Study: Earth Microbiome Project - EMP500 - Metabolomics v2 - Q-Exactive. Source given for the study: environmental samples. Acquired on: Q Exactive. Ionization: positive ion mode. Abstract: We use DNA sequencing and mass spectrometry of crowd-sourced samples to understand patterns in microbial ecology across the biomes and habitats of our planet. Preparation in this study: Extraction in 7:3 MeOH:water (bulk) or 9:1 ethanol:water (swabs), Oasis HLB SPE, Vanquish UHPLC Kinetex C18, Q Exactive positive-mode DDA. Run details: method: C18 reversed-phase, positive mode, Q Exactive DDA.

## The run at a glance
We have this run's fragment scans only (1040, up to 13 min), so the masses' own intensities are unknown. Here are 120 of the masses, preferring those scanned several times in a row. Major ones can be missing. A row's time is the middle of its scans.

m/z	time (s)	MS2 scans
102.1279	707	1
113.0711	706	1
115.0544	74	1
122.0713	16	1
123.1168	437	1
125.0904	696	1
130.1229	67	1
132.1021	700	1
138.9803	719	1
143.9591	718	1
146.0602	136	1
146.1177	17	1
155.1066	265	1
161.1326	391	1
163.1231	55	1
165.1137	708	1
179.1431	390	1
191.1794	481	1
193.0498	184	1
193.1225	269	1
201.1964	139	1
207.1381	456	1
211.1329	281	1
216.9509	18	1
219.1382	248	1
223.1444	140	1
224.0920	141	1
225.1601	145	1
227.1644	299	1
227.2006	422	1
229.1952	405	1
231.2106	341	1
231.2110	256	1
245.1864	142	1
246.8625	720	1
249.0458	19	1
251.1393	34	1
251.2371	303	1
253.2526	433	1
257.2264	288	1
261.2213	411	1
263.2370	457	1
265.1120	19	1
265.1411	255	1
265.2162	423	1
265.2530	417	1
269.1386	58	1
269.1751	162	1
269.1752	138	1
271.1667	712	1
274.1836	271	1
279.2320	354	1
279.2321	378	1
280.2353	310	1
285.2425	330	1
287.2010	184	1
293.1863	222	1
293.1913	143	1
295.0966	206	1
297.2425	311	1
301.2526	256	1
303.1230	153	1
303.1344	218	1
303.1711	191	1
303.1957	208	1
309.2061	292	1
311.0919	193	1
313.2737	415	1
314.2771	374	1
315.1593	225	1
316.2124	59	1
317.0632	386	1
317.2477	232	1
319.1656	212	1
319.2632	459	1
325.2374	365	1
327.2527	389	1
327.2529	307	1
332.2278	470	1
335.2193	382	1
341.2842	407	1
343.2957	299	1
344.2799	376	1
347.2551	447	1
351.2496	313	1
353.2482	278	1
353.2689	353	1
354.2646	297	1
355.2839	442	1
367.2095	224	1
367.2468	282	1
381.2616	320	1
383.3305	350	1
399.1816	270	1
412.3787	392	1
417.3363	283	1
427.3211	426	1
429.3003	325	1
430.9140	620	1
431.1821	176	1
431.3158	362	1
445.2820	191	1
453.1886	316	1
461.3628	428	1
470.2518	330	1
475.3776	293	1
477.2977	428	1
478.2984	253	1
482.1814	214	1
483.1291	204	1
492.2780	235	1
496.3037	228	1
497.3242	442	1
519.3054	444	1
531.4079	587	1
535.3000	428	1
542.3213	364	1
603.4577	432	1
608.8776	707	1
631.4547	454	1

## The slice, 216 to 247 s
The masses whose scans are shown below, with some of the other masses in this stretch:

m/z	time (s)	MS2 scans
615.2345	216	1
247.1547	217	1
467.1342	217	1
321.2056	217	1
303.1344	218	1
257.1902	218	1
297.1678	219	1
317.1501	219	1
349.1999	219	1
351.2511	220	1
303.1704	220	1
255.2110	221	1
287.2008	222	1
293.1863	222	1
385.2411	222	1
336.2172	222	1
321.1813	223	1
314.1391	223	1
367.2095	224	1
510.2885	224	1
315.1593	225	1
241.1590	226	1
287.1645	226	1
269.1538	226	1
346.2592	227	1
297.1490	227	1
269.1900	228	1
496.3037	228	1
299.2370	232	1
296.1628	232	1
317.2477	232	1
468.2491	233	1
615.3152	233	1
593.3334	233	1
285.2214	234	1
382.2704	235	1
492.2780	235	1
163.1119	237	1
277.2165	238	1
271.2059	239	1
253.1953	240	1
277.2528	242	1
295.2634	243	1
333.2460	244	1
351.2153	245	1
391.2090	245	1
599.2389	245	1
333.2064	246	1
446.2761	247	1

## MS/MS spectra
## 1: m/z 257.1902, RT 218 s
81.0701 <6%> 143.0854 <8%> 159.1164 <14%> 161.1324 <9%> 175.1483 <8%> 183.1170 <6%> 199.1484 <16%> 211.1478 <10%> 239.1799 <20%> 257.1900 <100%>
Ion formula C18H25O+; adduct and structure open.
Annotated peaks:
257.1900: precursor
239.1799: C18H23+ loss of H2O
211.1478: C16H19+ loss of C2H6O
199.1484: C15H19+ loss of C3H6O
183.1170: C14H15+ loss of C4H10O
175.1483: C13H19+ loss of C5H6O
161.1324: C12H17+ loss of C6H8O
159.1164: C12H15+ loss of C6H10O
143.0854: C11H11+
81.0701: C6H9+

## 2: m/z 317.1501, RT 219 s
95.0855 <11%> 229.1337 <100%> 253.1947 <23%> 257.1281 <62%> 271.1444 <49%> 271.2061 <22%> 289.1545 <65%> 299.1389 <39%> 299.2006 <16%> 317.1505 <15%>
Likely formula C17H20N2O4 ([M+H]+, ion C17H21N2O4+).
Annotated peaks:
317.1505: precursor
299.1389: C17H19N2O3+ loss of H2O
289.1545: C16H21N2O3+ loss of CO
271.1444: C16H19N2O2+ loss of CH2O2
257.1281: C15H17N2O2+ loss of C2H4O2
229.1337: C14H17N2O+ loss of C3H4O3
95.0855: C7H11+

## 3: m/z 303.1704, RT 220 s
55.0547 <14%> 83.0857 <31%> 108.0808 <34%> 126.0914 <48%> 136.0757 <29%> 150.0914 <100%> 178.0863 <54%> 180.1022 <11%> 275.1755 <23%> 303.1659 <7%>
Ion formula C17H23N2O3+; adduct and structure open.
Annotated peaks:
275.1755: C16H23N2O2+ loss of CO
180.1022: C10H14NO2+
178.0863: C10H12NO2+
150.0914: C9H12NO+
136.0757: C8H10NO+
126.0914: C7H12NO+
108.0808: C7H10N+
83.0857: C6H11+
55.0547: C4H7+

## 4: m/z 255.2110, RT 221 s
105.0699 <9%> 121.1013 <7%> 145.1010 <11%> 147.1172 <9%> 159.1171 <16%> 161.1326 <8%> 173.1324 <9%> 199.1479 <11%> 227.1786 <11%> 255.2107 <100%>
Ion formula C19H27+; adduct and structure open.
Annotated peaks:
255.2107: precursor
227.1786: C17H23+ loss of C2H4
199.1479: C15H19+ loss of C4H8
173.1324: C13H17+ loss of C6H10
161.1326: C12H17+ loss of C7H10
159.1171: C12H15+ loss of C7H12
147.1172: C11H15+
145.1010: C11H13+
105.0699: C8H9+

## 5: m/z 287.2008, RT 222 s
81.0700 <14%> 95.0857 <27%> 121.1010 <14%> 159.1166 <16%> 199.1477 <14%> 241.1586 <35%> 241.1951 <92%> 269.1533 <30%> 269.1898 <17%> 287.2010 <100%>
Ion formula C19H27O2+; adduct and structure open.
Annotated peaks:
287.2010: precursor
269.1898: C19H25O+ loss of H2O
241.1951: C18H25+ loss of CH2O2
241.1586: C17H21O+ loss of C2H6O
199.1477: C15H19+ loss of C4H8O2
159.1166: C12H15+
95.0857: C7H11+
81.0700: C6H9+

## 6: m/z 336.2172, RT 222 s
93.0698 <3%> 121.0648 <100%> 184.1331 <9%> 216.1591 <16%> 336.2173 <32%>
Likely formula C19H29NO4 ([M+H]+, ion C19H30NO4+).
Annotated peaks:
336.2173: precursor
216.1591: C11H22NO3+
184.1331: C10H18NO2+
121.0648: C8H9O+

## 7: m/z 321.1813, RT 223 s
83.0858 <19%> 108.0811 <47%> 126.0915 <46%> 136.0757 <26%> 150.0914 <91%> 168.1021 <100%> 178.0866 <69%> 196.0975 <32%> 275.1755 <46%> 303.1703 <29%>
Likely formula C17H24N2O4 ([M+H]+, ion C17H25N2O4+).
Annotated peaks:
303.1703: C17H23N2O3+ loss of H2O
275.1755: C16H23N2O2+ loss of CH2O2
196.0975: C10H14NO3+
178.0866: C10H12NO2+
168.1021: C9H14NO2+
150.0914: C9H12NO+
136.0757: C8H10NO+
126.0915: C7H12NO+
108.0811: C7H10N+
83.0858: C6H11+

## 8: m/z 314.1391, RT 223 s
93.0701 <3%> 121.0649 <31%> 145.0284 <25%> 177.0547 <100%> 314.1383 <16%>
Ion formula C18H20NO4+; adduct and structure open.
Annotated peaks:
314.1383: precursor
177.0547: C10H9O3+
145.0284: C9H5O2+
121.0649: C8H9O+

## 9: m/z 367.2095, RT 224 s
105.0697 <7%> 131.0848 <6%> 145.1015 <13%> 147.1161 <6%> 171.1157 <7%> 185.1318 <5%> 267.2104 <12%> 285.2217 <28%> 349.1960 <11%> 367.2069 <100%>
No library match. Ranked ion formulas (unconfirmed): C24H31OS+ 0.14. By mass alone: 145.1015 C11H13+, 105.0697 C8H9+.

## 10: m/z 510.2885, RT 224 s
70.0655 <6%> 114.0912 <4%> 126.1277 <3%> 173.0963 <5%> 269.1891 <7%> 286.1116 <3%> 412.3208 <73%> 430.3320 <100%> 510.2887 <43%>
Ion formula probably C27H44NO6S+.
Annotated peaks:
510.2887: precursor
430.3320: C27H44NO3+ loss of SO3
412.3208: C27H42NO2+ loss of H2O4S
173.0963: C12H13O+
114.0912: C6H12NO+
70.0655: C4H8N+

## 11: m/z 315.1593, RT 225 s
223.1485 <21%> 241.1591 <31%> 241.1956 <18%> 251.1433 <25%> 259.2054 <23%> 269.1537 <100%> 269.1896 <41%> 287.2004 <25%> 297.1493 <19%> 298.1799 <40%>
Ion formula C19H23O4+; adduct and structure open.
Candidates, with the chance of each:
Gibberellin A4, C=C1CC23CC1CCC2C12CCC(O)C(C)(C(=O)O1)C2C3C(=O)O as [M+H-H2O]+, p=0.08
2,3-Didehydro-gibberellin A9, C=C1CC23CC1CCC2C12CC=CC(C)(C(=O)O1)C2C3C(=O)O as [M+H]+, p=0.04
other, p=0.88
Annotated peaks:
297.1493: C19H21O3+ loss of H2O
269.1537: C18H21O2+ loss of CH2O2
251.1433: C18H19O+ loss of CH2O2 + H2O
241.1591: C17H21O+ loss of C2H2O3
223.1485: C17H19+ loss of C2H4O4

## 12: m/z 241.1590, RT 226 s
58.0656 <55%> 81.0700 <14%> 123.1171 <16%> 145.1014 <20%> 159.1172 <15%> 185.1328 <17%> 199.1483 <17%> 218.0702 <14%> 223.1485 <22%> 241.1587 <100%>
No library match. Formula: undetermined. Precursor loses H2O to 223.1485, C2H2O to 199.1483. By mass alone: 159.1172 C12H15+, 145.1014 C11H13+, 123.1171 C9H15+, 81.0700 C6H9+.

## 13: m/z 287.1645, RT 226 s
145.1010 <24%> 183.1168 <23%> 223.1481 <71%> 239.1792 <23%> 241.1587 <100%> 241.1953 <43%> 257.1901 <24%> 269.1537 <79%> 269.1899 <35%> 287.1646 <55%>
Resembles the [M+H-H2O]+ spectrum of a known compound (CC1(C(=O)O)CCCC2(C)C1CCC13CC(CCC21)C1(CO)OC31, m/z 317.2111); the precursor differs by -C2H6. That gives C18H23O3+. Treat the relationship as a lead only.
Annotated peaks:
287.1646: precursor
269.1537: C18H21O2+ loss of H2O
241.1587: C17H21O+ loss of CH2O2
223.1481: C17H19+ loss of CH2O2 + H2O
183.1168: C14H15+
145.1010: C11H13+

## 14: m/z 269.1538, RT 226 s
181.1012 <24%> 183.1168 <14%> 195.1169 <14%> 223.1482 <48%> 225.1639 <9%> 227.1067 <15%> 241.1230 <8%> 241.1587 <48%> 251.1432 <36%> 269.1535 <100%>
Ion formula C18H21O2+; adduct and structure open.
Annotated peaks:
269.1535: precursor
251.1432: C18H19O+ loss of H2O
241.1587: C17H21O+ loss of CO
241.1230: C16H17O2+ loss of C2H4
227.1067: C15H15O2+ loss of C3H6
225.1639: C17H21+ loss of CO2
223.1482: C17H19+ loss of CH2O2
195.1169: C15H15+ loss of C3H6O2
183.1168: C14H15+ loss of C4H6O2
181.1012: C14H13+ loss of C4H8O2

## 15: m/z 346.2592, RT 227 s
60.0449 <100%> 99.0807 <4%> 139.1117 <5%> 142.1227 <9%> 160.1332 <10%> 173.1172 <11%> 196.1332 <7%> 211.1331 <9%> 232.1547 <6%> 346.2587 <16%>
Ion formula probably C18H36NO5+. This scan alone may not settle the call.
Annotated peaks:
346.2587: precursor
232.1547: C11H22NO4+
173.1172: C9H17O3+
160.1332: C8H18NO2+
142.1227: C8H16NO+
139.1117: C9H15O+
99.0807: C6H11O+
60.0449: C2H6NO+

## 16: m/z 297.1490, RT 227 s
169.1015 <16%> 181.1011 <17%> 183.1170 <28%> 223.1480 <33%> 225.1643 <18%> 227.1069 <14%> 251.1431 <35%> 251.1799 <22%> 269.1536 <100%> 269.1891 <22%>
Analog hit: 11-Methyl-6-methylidene-16-oxo-15-oxapentacyclo[9.3.2.15,8.01,10.02,8]heptadecane-9-carboxylic acid | C=C1CC23CC1CCC2C12CCCC(C)(C(=O)O1)C2C3C(=O)O | [M+H-H2O]+ | delta -2.0157 | -H2. That gives C19H21O3+. Treat the relationship as a lead only.
Annotated peaks:
269.1536: C18H21O2+ loss of CO
251.1431: C18H19O+ loss of CH2O2
227.1069: C15H15O2+ loss of C4H6O
225.1643: C17H21+ loss of C2O3
223.1480: C17H19+ loss of C2H2O3
183.1170: C14H15+
181.1011: C14H13+
169.1015: C13H13+

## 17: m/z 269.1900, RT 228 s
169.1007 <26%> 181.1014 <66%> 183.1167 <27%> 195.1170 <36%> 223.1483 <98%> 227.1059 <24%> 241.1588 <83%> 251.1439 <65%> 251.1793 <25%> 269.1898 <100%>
Ion formula C19H25O+; adduct and structure open.
Annotated peaks:
269.1898: precursor
251.1793: C19H23+ loss of H2O
241.1588: C17H21O+ loss of C2H4
223.1483: C17H19+ loss of C2H6O
195.1170: C15H15+ loss of C4H10O
183.1167: C14H15+ loss of C5H10O
181.1014: C14H13+ loss of C5H12O
169.1007: C13H13+

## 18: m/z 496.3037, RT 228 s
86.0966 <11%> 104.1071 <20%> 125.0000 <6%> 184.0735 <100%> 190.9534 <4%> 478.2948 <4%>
Lipid PC 15:0 (C23H46NO8P, [M+H]+); chains and positions are not fixed.
Annotated peaks:
184.0735: C5H15NO4P+
125.0000: C2H6O4P+
104.1071: C5H14NO+
86.0966: C5H12N+

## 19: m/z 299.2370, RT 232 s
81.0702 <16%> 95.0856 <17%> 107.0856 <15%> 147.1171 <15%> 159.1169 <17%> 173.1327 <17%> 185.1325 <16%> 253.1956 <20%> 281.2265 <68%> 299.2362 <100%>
Ion formula C21H31O+; adduct and structure open.
Annotated peaks:
299.2362: precursor
281.2265: C21H29+ loss of H2O
253.1956: C19H25+ loss of C2H6O
185.1325: C14H17+
173.1327: C13H17+
159.1169: C12H15+
147.1171: C11H15+
107.0856: C8H11+
95.0856: C7H11+
81.0702: C6H9+

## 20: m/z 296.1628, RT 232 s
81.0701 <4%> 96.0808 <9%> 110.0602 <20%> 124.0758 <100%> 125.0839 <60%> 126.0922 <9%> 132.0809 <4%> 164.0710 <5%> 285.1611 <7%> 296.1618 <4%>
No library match. Ranked ion formulas (unconfirmed): C12H27NO5P+ 0.27. By mass alone: 124.0758 C7H10NO+, 110.0602 C6H8NO+, 96.0808 C6H10N+.

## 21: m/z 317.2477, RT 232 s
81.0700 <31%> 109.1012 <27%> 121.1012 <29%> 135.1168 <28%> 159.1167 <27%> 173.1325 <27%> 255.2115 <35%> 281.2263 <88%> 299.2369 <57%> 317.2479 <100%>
Likely formula C21H32O2 ([M+H]+, ion C21H33O2+).
Annotated peaks:
317.2479: precursor
299.2369: C21H31O+ loss of H2O
281.2263: C21H29+ loss of 2 H2O
255.2115: C19H27+ loss of C2H6O2
173.1325: C13H17+
159.1167: C12H15+
135.1168: C10H15+
109.1012: C8H13+
81.0700: C6H9+

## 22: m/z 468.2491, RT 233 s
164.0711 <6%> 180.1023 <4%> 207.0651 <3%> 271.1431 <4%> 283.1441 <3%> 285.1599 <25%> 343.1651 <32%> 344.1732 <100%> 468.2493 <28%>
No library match. Ranked ion formulas (unconfirmed): C26H34N3O5+ 0.72; C22H40NNaO6P+ 0.08. If right, neutral C26H33N3O5, [M+H]+. If C26H34N3O5+: assigned ions: 343.1651 C19H23N2O4+, 285.1599 C17H21N2O2+, 164.0711 C9H10NO2+.

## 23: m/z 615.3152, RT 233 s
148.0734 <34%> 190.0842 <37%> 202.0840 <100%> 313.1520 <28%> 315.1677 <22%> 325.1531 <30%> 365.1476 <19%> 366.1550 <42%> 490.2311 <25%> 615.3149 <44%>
Tentatively Urobilinogen, CCC1=C(C)C(Cc2[nH]c(Cc3[nH]c(CC4NC(=O)C(C)=C4CC)c(C)c3CCC(=O)O)c(CCC(=O)O)c2C)NC1=O (C33H44N4O6, [M+Na]+).
Candidates for C33H44N4O6 [M+Na]+, with the chance of each:
Urobilinogen, CCC1=C(C)C(Cc2[nH]c(Cc3[nH]c(CC4NC(=O)C(C)=C4CC)c(C)c3CCC(=O)O)c(CCC(=O)O)c2C)NC1=O, p=0.63
CCC1=C(C)C(Cc2[nH]c(Cc3[nH]c(CC4NC(=O)C(CC)=C4C)c(C)c3CCC(=O)O)c(CCC(=O)O)c2C)NC1=O, p=0.04
other, p=0.33
Annotated peaks:
615.3149: precursor
490.2311: C26H33N3NaO5+
366.1550: C19H23N2NaO4+•
365.1476: C19H22N2NaO4+
325.1531: C17H22N2NaO3+
315.1677: C16H24N2NaO3+
313.1520: C16H22N2NaO3+
202.0840: C10H13NNaO2+
190.0842: C9H13NNaO2+
148.0734: C7H11NNaO+

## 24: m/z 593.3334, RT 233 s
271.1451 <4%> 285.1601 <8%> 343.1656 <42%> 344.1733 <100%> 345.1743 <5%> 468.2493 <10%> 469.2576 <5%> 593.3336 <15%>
Appears at about the same time as scan 23, and together they fit one molecule, C33H44N4O6, as [M+Na]+ there and [M+H]+ here. That would make the ion C33H45N4O6+.
Candidates for C33H44N4O6 [M+H]+, with the chance of each:
CCC1=C(C)C(Cc2[nH]c(C=C3N=C(CC4NC(=O)C(C)C4CC)C(C)=C3CCC(=O)O)c(CCC(=O)O)c2C)NC1=O (in silico), p=0.16
other, p=0.84
Annotated peaks:
593.3336: precursor
468.2493: C26H34N3O5+
344.1733: C19H24N2O4+•
343.1656: C19H23N2O4+
285.1601: C17H21N2O2+
271.1451: C16H19N2O2+

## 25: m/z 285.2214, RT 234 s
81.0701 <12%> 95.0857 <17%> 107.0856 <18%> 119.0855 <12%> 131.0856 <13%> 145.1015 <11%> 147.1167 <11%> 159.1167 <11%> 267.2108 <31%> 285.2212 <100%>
Ion formula C20H29O+; adduct and structure open.
Annotated peaks:
285.2212: precursor
267.2108: C20H27+ loss of H2O
159.1167: C12H15+
147.1167: C11H15+
145.1015: C11H13+
131.0856: C10H11+
119.0855: C9H11+
107.0856: C8H11+
95.0857: C7H11+
81.0701: C6H9+

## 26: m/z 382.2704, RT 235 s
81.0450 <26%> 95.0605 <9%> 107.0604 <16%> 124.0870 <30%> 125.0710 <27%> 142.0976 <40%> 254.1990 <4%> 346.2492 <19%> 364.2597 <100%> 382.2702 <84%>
Likely formula C20H35N3O4 ([M+H]+, ion C20H36N3O4+).
Candidates for C20H35N3O4 [M+H]+, with the chance of each:
O=C(O)CCCCCCCCCCCCC(=O)NC(CO)Cc1cnc[nH]1 (in silico), p=0.24
other, p=0.76
Annotated peaks:
382.2702: precursor
364.2597: C20H34N3O3+ loss of H2O
346.2492: C20H32N3O2+ loss of 2 H2O
142.0976: C6H12N3O+
125.0710: C6H9N2O+
124.0870: C6H10N3+
107.0604: C6H7N2+
95.0605: C5H7N2+
81.0450: C4H5N2+

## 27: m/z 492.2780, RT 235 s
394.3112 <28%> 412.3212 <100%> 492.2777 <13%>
Ion formula C27H42NO5S+; adduct and structure open.
Annotated peaks:
492.2777: precursor
412.3212: C27H42NO2+ loss of SO3
394.3112: C27H40NO+ loss of H2O4S

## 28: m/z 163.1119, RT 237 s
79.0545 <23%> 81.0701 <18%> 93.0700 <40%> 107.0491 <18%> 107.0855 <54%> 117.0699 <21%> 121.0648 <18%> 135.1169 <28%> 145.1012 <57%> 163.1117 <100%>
Ion formula C11H15O+; adduct and structure open.
Annotated peaks:
163.1117: precursor
145.1012: C11H13+ loss of H2O
135.1169: C10H15+ loss of CO
121.0648: C8H9O+ loss of C3H6
117.0699: C9H9+ loss of C2H6O
107.0855: C8H11+ loss of C3H4O
107.0491: C7H7O+ loss of C4H8
93.0700: C7H9+ loss of C4H6O
81.0701: C6H9+ loss of C5H6O
79.0545: C6H7+ loss of C5H8O

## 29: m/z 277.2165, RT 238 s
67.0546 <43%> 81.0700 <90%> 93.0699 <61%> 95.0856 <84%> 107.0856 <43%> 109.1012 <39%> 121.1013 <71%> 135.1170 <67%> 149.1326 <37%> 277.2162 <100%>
Ion formula C18H29O2+; adduct and structure open.
Annotated peaks:
277.2162: precursor
149.1326: C11H17+
135.1170: C10H15+
109.1012: C8H13+
107.0856: C8H11+
95.0856: C7H11+
93.0699: C7H9+
81.0700: C6H9+
67.0546: C5H7+

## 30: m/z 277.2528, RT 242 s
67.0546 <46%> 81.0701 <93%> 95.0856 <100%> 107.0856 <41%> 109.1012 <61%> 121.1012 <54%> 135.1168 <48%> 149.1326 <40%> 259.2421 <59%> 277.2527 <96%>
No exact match. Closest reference: FA 18:1 ([M+H-H2O]+ 265.2526), shifted by +12.0000 (+C). That gives C19H33O+. The scaffold is a hypothesis.
Annotated peaks:
277.2527: precursor
259.2421: C19H31+ loss of H2O
149.1326: C11H17+
135.1168: C10H15+
109.1012: C8H13+
107.0856: C8H11+
95.0856: C7H11+
81.0701: C6H9+
67.0546: C5H7+

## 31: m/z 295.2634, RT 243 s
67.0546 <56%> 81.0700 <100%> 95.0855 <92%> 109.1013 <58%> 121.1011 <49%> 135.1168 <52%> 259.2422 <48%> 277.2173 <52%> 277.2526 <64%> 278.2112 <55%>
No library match. Formula: undetermined. Precursor loses H2O to 277.2526, 2 H2O to 259.2422. By mass alone: 135.1168 C10H15+, 109.1013 C8H13+, 95.0855 C7H11+, 81.0700 C6H9+, 67.0546 C5H7+.

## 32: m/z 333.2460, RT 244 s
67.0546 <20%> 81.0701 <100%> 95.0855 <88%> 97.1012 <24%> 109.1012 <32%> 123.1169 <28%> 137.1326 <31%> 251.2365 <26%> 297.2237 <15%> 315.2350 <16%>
C18H37O3S+ fits the precursor's mass; [M+H]+ of C18H36O3S. Structure not assigned.
Annotated peaks:
315.2350: C18H35O2S+ loss of H2O
251.2365: C17H31O+
137.1326: C10H17+
123.1169: C9H15+
109.1012: C8H13+
97.1012: C7H13+
95.0855: C7H11+
81.0701: C6H9+
67.0546: C5H7+

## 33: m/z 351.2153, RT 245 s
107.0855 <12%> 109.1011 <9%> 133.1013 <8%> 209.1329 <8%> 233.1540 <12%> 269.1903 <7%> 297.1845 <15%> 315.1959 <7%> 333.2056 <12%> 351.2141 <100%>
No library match. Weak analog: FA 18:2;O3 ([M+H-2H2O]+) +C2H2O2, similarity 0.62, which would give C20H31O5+. Formula: undetermined. Precursor loses H2O to 333.2056, 3 H2O to 297.1845. By mass alone: 133.1013 C10H13+, 109.1011 C8H13+, 107.0855 C8H11+.

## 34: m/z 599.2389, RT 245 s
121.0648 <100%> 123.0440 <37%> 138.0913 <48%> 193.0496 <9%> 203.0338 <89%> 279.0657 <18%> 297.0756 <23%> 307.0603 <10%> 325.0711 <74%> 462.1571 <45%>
Likely formula C34H34N2O8 ([M+H]+, ion C34H35N2O8+).
Candidates for C34H34N2O8 [M+H]+, with the chance of each:
O=C(NCCc1ccc(O)cc1)C(=Cc1ccc(O)c(O)c1)C(Cc1ccc(O)c(O)c1)C(=O)NCCc1ccc(O)cc1 (in silico), p=0.16
O=C(NCCc1ccc(O)cc1)C1Cc2cc(O)c(O)cc2C(c2ccc(O)c(O)c2)C1C(=O)NCCc1ccc(O)cc1 (in silico), p=0.04
other, p=0.80
Annotated peaks:
462.1571: C29H22N2O4+•
325.0711: C18H13O6+
307.0603: C18H11O5+
297.0756: C17H13O5+
279.0657: C17H11O4+
203.0338: C11H7O4+
193.0496: C10H9O4+
138.0913: C8H12NO+
123.0440: C7H7O2+
121.0648: C8H9O+

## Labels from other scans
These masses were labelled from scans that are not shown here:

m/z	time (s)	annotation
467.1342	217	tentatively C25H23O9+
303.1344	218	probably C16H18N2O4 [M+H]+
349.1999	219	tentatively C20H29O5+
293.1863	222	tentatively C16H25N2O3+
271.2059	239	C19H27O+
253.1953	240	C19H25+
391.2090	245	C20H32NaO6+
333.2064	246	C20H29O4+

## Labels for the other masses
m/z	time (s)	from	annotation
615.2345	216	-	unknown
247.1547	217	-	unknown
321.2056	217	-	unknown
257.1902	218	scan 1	C18H25O+
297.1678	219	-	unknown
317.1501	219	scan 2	probably C17H20N2O4 [M+H]+
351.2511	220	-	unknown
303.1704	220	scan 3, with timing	probably [M+H-H2O]+ of the molecule that gives 321.1813 (C17H24N2O4)
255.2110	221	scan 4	C19H27+
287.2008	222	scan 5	C19H27O2+
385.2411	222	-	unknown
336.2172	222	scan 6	probably C19H29NO4 [M+H]+
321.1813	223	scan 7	probably C17H24N2O4 [M+H]+
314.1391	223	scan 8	C18H20NO4+
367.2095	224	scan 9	unknown
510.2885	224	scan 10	tentatively C27H44NO6S+
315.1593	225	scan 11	C19H23O4+
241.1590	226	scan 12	unknown
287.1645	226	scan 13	C18H23O3+
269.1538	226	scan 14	C18H21O2+
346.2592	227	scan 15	tentatively C18H36NO5+
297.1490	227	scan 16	C19H21O3+
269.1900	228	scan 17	C19H25O+
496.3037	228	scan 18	PC 15:0, C23H46NO8P [M+H]+
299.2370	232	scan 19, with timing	probably [M+H-H2O]+ of the molecule that gives 317.2477 (C21H32O2)
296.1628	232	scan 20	unknown
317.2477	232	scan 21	probably C21H32O2 [M+H]+
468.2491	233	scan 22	unknown
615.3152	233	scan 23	tentatively Urobilinogen, C33H44N4O6 [M+Na]+
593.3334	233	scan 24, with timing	probably [M+H]+ of the molecule that gives 615.3152 (tentatively Urobilinogen)
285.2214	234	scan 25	C20H29O+
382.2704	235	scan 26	probably C20H35N3O4 [M+H]+
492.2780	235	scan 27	C27H42NO5S+
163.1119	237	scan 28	C11H15O+
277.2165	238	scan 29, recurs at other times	C18H29O2+ (perhaps background, or a peak's tail)
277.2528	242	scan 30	C19H33O+
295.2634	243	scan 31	unknown
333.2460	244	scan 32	probably C18H36O3S [M+H]+
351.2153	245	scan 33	unknown
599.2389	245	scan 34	probably C34H34N2O8 [M+H]+
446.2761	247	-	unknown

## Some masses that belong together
- At 223 s, 2 masses probably come from one molecule, C17H24N2O4: 321.1813 [M+H]+ and 303.1704 [M+H-H2O]+.
- At 232 s, 2 masses probably come from one molecule, C21H32O2: 317.2477 [M+H]+ and 299.2370 [M+H-H2O]+.
- At 233 s, 2 masses probably come from one molecule, tentatively Urobilinogen (C33H44N4O6): 615.3152 [M+Na]+ and 593.3334 [M+H]+.